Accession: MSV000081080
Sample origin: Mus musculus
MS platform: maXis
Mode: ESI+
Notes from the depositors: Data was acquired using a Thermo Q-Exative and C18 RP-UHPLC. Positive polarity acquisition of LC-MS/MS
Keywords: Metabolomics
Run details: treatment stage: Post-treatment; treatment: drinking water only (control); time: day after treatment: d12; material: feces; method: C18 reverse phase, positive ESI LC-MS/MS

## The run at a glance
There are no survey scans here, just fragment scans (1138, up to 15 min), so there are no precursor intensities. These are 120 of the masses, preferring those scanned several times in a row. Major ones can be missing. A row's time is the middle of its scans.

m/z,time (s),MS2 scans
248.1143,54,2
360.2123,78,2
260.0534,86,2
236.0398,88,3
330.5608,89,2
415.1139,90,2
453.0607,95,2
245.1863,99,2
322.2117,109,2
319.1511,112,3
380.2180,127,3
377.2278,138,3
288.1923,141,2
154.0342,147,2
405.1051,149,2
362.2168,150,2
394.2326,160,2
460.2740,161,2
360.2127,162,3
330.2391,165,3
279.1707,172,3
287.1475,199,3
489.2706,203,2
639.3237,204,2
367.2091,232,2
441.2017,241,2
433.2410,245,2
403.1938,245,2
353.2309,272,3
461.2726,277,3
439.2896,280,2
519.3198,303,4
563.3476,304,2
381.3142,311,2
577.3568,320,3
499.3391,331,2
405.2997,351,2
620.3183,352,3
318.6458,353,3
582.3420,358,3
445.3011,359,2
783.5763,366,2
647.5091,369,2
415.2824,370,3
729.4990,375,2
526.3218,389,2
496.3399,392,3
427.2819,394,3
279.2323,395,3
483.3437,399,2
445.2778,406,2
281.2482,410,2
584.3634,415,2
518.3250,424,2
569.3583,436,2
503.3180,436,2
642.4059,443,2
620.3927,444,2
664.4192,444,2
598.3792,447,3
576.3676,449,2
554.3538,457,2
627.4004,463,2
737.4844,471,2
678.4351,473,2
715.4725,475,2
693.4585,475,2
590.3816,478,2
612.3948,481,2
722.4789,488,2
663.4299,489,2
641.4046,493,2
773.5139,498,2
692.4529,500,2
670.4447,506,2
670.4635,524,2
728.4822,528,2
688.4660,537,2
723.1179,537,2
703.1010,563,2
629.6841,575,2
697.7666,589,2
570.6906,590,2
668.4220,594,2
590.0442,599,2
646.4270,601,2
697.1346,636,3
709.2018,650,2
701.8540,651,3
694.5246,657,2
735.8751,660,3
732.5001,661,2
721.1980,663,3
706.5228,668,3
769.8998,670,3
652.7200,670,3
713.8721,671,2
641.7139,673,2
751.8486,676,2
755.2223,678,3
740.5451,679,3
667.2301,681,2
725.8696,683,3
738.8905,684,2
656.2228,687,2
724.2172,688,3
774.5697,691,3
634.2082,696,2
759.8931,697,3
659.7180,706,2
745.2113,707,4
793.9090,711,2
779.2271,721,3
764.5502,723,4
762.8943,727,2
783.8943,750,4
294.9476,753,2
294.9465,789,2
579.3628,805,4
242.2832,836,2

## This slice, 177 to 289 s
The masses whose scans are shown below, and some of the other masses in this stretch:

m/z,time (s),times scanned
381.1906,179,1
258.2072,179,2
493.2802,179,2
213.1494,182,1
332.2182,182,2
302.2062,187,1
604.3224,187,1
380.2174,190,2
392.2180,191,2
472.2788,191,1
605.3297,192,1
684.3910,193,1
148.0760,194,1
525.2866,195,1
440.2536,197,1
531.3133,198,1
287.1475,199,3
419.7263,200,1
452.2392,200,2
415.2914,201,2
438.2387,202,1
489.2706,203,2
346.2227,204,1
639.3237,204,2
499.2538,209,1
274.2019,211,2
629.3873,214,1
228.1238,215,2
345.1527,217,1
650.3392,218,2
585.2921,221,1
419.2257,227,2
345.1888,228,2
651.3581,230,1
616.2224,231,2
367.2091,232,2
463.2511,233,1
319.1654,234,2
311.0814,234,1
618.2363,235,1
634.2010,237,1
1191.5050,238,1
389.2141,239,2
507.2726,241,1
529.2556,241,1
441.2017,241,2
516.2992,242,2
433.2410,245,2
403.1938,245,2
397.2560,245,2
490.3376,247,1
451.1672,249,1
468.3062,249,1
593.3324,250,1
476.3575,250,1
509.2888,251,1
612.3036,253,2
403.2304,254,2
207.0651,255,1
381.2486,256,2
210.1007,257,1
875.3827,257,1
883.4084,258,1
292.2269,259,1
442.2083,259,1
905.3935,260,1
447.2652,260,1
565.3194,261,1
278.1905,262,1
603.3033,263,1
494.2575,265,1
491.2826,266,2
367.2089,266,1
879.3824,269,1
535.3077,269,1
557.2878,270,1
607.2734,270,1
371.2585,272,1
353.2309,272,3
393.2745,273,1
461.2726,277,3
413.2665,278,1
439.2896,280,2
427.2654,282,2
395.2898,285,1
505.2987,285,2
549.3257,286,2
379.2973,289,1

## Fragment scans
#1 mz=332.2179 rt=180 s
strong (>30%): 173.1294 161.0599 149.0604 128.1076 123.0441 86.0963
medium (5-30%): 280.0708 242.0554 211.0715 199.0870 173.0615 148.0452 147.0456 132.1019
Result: Best ion formula, uncertain: C15H30N3O5+.

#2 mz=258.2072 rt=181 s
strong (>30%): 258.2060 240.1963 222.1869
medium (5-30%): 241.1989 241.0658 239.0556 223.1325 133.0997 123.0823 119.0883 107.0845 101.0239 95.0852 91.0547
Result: Precursor loses H2O to 240.1963, 2 H2O to 222.1869. C14H28NO3+; most likely C14H27NO3 as [M+H]+. No structure assigned. (p = 0.73)

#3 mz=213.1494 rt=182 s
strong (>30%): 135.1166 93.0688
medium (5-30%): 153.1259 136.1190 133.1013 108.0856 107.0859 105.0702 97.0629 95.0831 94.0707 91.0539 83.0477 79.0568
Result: Composition C12H21O3+; not identified further. (p = 1.00).
Chance of each structure for C12H20O3 [M+H]+:
  Dihydrojasmonic Acid, CCCCCC1C(=O)CCC1CC(=O)O, p=0.18
  other, p=0.82

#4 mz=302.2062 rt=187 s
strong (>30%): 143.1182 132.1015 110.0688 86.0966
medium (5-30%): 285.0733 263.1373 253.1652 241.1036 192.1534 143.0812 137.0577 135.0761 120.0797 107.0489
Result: Best ion formula, uncertain: C14H28N3O4+. This scan alone may not settle the call. (p = 0.71).
Chance of each structure for C14H27N3O4 [M+H]+:
  Gly-Leu-Ile, CCC(C)C(NC(=O)C(CC(C)C)NC(=O)CN)C(=O)O, p=0.10
  Gly-Ile-Ile, CCC(C)C(NC(=O)C(NC(=O)CN)C(C)CC)C(=O)O, p=0.09
  Val-Ala-Ile, CCC(C)C(NC(=O)C(C)NC(=O)C(N)C(C)C)C(=O)O, p=0.08
  Gly-Ile-Leu, CCC(C)C(NC(=O)CN)C(=O)NC(CC(C)C)C(=O)O, p=0.05
  Ala-Val-Ile, CCC(C)C(NC(=O)C(NC(=O)C(C)N)C(C)C)C(=O)O, p=0.04
  other, p=0.64

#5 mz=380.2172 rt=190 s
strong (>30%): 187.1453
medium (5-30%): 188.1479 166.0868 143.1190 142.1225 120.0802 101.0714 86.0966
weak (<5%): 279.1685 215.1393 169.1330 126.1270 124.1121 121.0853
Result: C19H30N3O5+; most likely C19H29N3O5 as [M+H]+. No structure assigned. (p = 0.96). Likely class: Polypeptides.
Chance of each structure for C19H29N3O5 [M+H]+:
  Thr-Ile-Phe, CCC(C)C(NC(=O)C(N)C(C)O)C(=O)NC(Cc1ccccc1)C(=O)O, p=0.44
  Thr-Leu-Phe, CC(C)CC(NC(=O)C(N)C(C)O)C(=O)NC(Cc1ccccc1)C(=O)O, p=0.07
  other, p=0.49

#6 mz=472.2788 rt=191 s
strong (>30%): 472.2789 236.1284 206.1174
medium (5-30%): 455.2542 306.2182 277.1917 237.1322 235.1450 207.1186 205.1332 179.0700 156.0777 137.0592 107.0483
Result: Precursor loses NH3 to 455.2542. Best ion formula, uncertain: C26H38N3O5+. (p = 0.64).
Chance of each structure for C26H37N3O5 [M+H]+:
  COc1cc(CCC(=O)NCCCN(CCCCN)C(=O)CCc2ccc(O)cc2)ccc1O (in silico), p=0.07
  COc1cc(CCC(=O)NCCCCNCCCNC(=O)CCc2ccc(O)cc2)ccc1O (in silico), p=0.03
  other, p=0.90

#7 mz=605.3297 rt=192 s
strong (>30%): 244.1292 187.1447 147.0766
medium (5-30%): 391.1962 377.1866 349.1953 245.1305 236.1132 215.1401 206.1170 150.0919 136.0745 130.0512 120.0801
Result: C29H45N6O8+; most likely C29H44N6O8 as [M+H]+. No structure assigned. (p = 0.93). Likely class: Polypeptides.
Chance of each structure for C29H44N6O8 [M+H]+:
  CCC(C)C(NC(=O)C(N)C(C)O)C(=O)NC(Cc1ccccc1)C(=O)N1CCCC1C(=O)NC(CCC(N)=O)C(=O)O (in silico), p=0.11
  other, p=0.89

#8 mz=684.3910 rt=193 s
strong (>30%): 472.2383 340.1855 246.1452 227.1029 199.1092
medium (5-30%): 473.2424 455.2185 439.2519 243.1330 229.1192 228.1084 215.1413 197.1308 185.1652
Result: C31H54N7O10+; most likely C31H53N7O10 as [M+H]+. No structure assigned. (p = 0.96)

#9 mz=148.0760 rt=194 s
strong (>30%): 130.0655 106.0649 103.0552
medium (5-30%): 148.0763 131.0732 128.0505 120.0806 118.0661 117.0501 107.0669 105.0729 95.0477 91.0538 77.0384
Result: Composition C9H10NO+; not identified further. (p = 1.00)

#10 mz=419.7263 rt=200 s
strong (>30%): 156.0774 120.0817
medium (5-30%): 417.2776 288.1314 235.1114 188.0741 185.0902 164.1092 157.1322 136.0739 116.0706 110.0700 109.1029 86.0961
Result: By mass alone: 120.0817 C8H10N+, 116.0706 C5H10NO2+, 86.0961 C5H12N+. Often a marker: 120.0817 (phenylalanine immonium); isomers are possible. No formula scored well. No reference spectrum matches.

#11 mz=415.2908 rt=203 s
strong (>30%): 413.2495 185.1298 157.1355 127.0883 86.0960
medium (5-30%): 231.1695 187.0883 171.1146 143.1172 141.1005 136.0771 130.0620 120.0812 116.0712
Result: By mass alone: 136.0771 C8H10NO+, 120.0812 C8H10N+, 116.0712 C5H10NO2+, 86.0960 C5H12N+. Often a marker: 136.0771 (tyrosine immonium), 120.0812 (phenylalanine immonium), 86.0960 (leucine or isoleucine immonium); isomers are possible. No formula scored well. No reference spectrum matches.

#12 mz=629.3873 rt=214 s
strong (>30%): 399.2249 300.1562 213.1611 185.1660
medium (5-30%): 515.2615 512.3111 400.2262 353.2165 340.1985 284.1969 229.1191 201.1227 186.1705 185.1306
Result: Best ion formula, uncertain: C29H53N6O9+. (p = 0.55)

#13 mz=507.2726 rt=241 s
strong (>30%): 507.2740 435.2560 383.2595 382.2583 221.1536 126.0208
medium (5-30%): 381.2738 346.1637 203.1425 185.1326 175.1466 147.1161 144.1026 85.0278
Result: Best ion formula, uncertain: C23H43N2O8S+. (p = 0.51)

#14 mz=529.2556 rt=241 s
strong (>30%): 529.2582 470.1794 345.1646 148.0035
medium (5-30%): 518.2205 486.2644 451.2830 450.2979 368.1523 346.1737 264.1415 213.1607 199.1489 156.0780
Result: No formula scored well. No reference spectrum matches.

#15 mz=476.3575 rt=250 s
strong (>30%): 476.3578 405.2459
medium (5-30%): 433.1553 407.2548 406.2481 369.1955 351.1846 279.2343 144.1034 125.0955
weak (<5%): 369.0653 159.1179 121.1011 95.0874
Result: Best ion formula, uncertain: C25H50NO7+. Much of the strong signal is not assigned to this ion.

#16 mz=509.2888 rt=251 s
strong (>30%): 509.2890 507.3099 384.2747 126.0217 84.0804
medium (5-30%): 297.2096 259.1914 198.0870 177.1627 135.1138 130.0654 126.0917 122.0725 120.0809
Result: By mass alone: 130.0654 C9H8N+, 120.0809 C8H10N+, 84.0804 C5H10N+. Often a marker: 130.0654 (indole methylene), 120.0809 (phenylalanine immonium), 84.0804 (lysine or pipecolate immonium); isomers are possible. No formula scored well. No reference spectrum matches.

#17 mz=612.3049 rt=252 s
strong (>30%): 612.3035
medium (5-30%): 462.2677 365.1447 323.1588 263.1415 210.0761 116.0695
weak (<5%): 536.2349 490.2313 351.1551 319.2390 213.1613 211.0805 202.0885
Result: By mass alone: 116.0695 C5H10NO2+. No formula scored well. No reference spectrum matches.

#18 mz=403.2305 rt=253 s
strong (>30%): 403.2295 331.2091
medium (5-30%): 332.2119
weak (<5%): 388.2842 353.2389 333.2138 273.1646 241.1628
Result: C18H36NaO8+; most likely C18H36O8 as [M+Na]+. No structure assigned. (p = 0.85)

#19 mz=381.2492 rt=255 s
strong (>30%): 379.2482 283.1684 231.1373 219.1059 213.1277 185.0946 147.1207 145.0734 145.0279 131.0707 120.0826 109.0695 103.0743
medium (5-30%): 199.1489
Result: Elutes with scan 18, and together they fit one molecule, C18H36O8, as [M+Na]+ there and [M+H]+ here. Going by this scan only: No formula scored well. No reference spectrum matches.

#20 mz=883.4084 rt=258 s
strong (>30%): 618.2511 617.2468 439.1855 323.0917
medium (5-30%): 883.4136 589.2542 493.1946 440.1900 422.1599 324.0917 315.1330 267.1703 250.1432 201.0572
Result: Tentatively Velpatasvir, COCC1CC(c2ncc(-c3ccc4c(c3)COc3cc5c(ccc6nc(C7CCC(C)N7C(=O)C(NC(=O)OC)C(C)C)[nH]c65)cc3-4)[nH]2)N(C(=O)C(NC(=O)OC)c2ccccc2)C1 (C49H54N8O8, [M+H]+). This ion alone may not settle the call. (p = 0.62)

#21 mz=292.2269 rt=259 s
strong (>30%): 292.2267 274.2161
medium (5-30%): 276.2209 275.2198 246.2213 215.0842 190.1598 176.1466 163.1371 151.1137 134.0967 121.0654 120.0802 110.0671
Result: Precursor loses H2O to 274.2161, CH2O2 to 246.2213. C18H30NO2+; most likely C18H29NO2 as [M+H]+. No structure assigned. (p = 0.81)

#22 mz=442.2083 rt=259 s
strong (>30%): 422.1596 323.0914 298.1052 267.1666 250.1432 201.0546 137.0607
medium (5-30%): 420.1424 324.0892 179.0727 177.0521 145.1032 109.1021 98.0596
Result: By mass alone: 109.1021 C8H13+. No formula scored well. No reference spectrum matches.

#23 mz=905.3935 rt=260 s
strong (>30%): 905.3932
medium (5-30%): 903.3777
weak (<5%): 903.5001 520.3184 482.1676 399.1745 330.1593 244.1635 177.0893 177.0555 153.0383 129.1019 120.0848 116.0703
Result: Comes out with scan 20, and the two masses fit one molecule, C49H54N8O8, as [M+H]+ there and [M+Na]+ here. The ion is then C49H54N8NaO8+.

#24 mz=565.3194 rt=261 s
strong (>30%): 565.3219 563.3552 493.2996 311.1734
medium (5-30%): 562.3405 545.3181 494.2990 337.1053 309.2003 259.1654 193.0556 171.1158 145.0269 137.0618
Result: No formula scored well. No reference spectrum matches.

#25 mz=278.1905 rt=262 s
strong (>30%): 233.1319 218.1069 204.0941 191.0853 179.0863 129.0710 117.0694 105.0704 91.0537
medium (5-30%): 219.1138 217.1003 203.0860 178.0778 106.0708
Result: Precursor loses C2H7N to 233.1319. Composition C20H24N+; not identified further.

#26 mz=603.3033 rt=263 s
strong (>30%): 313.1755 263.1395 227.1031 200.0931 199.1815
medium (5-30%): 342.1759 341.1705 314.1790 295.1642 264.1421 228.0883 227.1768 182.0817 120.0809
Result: Best ion formula, uncertain: C30H43N4O9+. (p = 0.53)

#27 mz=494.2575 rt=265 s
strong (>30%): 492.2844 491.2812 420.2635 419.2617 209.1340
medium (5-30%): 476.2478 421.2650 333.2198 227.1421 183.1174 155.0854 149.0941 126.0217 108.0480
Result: By mass alone: 155.0854 C12H11+. No formula scored well. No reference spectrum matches.

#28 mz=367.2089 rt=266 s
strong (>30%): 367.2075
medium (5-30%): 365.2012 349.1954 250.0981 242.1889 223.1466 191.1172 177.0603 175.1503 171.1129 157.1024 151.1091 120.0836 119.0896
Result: Best ion formula, uncertain: C18H32NaO6+.

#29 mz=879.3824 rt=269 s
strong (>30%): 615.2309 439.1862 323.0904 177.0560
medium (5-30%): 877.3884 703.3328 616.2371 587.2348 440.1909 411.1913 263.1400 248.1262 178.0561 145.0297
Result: Best ion formula, uncertain: C48H55N4O12+. (p = 0.74)

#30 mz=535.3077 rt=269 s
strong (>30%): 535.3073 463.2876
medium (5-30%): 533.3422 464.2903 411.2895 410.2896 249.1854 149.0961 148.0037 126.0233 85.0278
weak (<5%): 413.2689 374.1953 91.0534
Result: No formula scored well. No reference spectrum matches.

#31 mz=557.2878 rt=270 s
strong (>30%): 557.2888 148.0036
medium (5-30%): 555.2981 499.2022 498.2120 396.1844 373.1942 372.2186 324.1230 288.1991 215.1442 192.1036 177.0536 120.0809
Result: Precursor loses C3H9N to 498.2120. By mass alone: 120.0809 C8H10N+. No formula scored well. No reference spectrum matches.

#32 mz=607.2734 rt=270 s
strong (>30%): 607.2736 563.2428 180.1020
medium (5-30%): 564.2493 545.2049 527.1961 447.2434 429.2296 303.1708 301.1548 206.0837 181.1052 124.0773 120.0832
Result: Best ion formula, uncertain: C30H40N4NaO8+. This ion alone may not settle the call. (p = 0.66)

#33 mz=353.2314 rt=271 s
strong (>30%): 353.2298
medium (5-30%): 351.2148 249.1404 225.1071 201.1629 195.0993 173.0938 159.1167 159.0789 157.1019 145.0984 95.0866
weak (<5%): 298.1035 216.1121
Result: Best ion formula, uncertain: C20H33O5+. This scan alone may not settle the call.

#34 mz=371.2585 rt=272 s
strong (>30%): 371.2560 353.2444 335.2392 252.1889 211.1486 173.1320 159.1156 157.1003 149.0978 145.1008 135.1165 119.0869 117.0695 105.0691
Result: Precursor loses 2 H2O to 335.2392. C24H35O3+; most likely C24H38O5 as [M+H-2H2O]+. No structure assigned.

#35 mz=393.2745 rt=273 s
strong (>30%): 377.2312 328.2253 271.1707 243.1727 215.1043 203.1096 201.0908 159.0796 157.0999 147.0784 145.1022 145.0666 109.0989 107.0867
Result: Best ion formula, uncertain: C22H37N2O4+. This scan alone may not settle the call. (p = 0.78)

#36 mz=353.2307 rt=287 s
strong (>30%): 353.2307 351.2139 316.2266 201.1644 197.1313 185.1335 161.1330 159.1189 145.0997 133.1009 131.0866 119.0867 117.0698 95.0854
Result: Best ion formula, uncertain: C20H33O5+. This scan alone may not settle the call.

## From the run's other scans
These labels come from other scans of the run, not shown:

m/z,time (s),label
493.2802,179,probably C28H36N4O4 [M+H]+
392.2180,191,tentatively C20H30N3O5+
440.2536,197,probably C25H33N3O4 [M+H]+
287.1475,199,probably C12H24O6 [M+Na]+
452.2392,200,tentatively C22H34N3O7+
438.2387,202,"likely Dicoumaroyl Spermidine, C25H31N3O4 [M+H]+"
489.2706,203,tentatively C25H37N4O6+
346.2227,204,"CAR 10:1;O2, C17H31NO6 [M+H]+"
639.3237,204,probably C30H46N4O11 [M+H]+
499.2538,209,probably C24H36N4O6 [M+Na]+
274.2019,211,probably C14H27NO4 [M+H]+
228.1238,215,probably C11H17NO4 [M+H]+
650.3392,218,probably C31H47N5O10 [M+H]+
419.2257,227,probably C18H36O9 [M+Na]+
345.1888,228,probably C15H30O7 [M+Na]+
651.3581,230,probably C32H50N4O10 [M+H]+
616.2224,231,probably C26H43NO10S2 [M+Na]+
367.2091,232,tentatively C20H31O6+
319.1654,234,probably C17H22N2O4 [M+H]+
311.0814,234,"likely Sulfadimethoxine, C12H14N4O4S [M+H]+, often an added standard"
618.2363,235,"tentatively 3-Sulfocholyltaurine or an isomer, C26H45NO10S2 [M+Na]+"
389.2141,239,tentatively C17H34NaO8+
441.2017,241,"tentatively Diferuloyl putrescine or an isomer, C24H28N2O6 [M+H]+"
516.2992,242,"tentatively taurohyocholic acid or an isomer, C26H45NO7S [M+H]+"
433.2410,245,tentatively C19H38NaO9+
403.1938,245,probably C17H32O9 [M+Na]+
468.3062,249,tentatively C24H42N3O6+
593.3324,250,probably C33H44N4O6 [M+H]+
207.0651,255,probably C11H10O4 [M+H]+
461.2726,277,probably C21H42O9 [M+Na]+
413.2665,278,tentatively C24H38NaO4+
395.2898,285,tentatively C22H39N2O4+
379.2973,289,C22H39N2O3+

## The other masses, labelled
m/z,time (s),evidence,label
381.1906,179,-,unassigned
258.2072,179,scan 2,probably C14H27NO3 [M+H]+
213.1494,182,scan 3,C12H21O3+
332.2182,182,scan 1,tentatively C15H30N3O5+
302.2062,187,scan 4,tentatively C14H28N3O4+
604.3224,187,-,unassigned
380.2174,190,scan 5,probably C19H29N3O5 [M+H]+
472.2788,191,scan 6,tentatively C26H38N3O5+
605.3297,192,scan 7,probably C29H44N6O8 [M+H]+
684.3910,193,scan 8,probably C31H53N7O10 [M+H]+
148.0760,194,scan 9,C9H10NO+
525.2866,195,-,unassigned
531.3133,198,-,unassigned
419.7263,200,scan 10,unassigned
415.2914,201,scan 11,unassigned
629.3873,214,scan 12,tentatively C29H53N6O9+
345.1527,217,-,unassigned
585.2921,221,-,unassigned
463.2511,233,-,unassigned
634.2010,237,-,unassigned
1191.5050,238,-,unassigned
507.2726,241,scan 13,tentatively C23H43N2O8S+
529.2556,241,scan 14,unassigned
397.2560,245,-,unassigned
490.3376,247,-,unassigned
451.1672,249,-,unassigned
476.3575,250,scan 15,tentatively C25H50NO7+ (the spectrum may be mixed)
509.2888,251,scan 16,unassigned
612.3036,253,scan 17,unassigned
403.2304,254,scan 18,probably C18H36O8 [M+Na]+
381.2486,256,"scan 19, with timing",probably [M+H]+ of the molecule that gives 403.2304 (C18H36O8)
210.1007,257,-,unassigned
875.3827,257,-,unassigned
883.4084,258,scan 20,"tentatively Velpatasvir, C49H54N8O8 [M+H]+"
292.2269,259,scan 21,probably C18H29NO2 [M+H]+
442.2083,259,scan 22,unassigned
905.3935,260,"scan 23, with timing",probably [M+Na]+ of the molecule that gives 883.4084 (tentatively Velpatasvir)
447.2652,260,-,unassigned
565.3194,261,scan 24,unassigned
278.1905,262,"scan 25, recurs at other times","probably C20H24N+ (perhaps background, or a peak's tail)"
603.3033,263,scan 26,tentatively C30H43N4O9+
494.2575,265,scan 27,unassigned
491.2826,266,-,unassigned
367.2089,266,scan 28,tentatively C18H32NaO6+
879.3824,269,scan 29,tentatively C48H55N4O12+
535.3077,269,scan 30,unassigned
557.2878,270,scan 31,unassigned
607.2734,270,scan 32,tentatively C30H40N4NaO8+
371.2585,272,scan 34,probably C24H38O5 [M+H-2H2O]+
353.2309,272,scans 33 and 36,tentatively C20H33O5+
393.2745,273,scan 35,tentatively C22H37N2O4+
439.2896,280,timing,probably [M+H]+ of the molecule that gives 461.2726 (C21H42O9)
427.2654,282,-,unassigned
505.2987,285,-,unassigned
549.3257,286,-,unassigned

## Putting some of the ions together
- At 254 s, 2 masses probably come from one molecule, C18H36O8: 403.2304 [M+Na]+ and 381.2486 [M+H]+.
- At 258 s, 2 masses probably come from one molecule, tentatively Velpatasvir (C49H54N8O8): 883.4084 [M+H]+ and 905.3935 [M+Na]+.
- At 277 s, 2 masses probably come from one molecule, C21H42O9: 461.2726 [M+Na]+ and 439.2896 [M+H]+.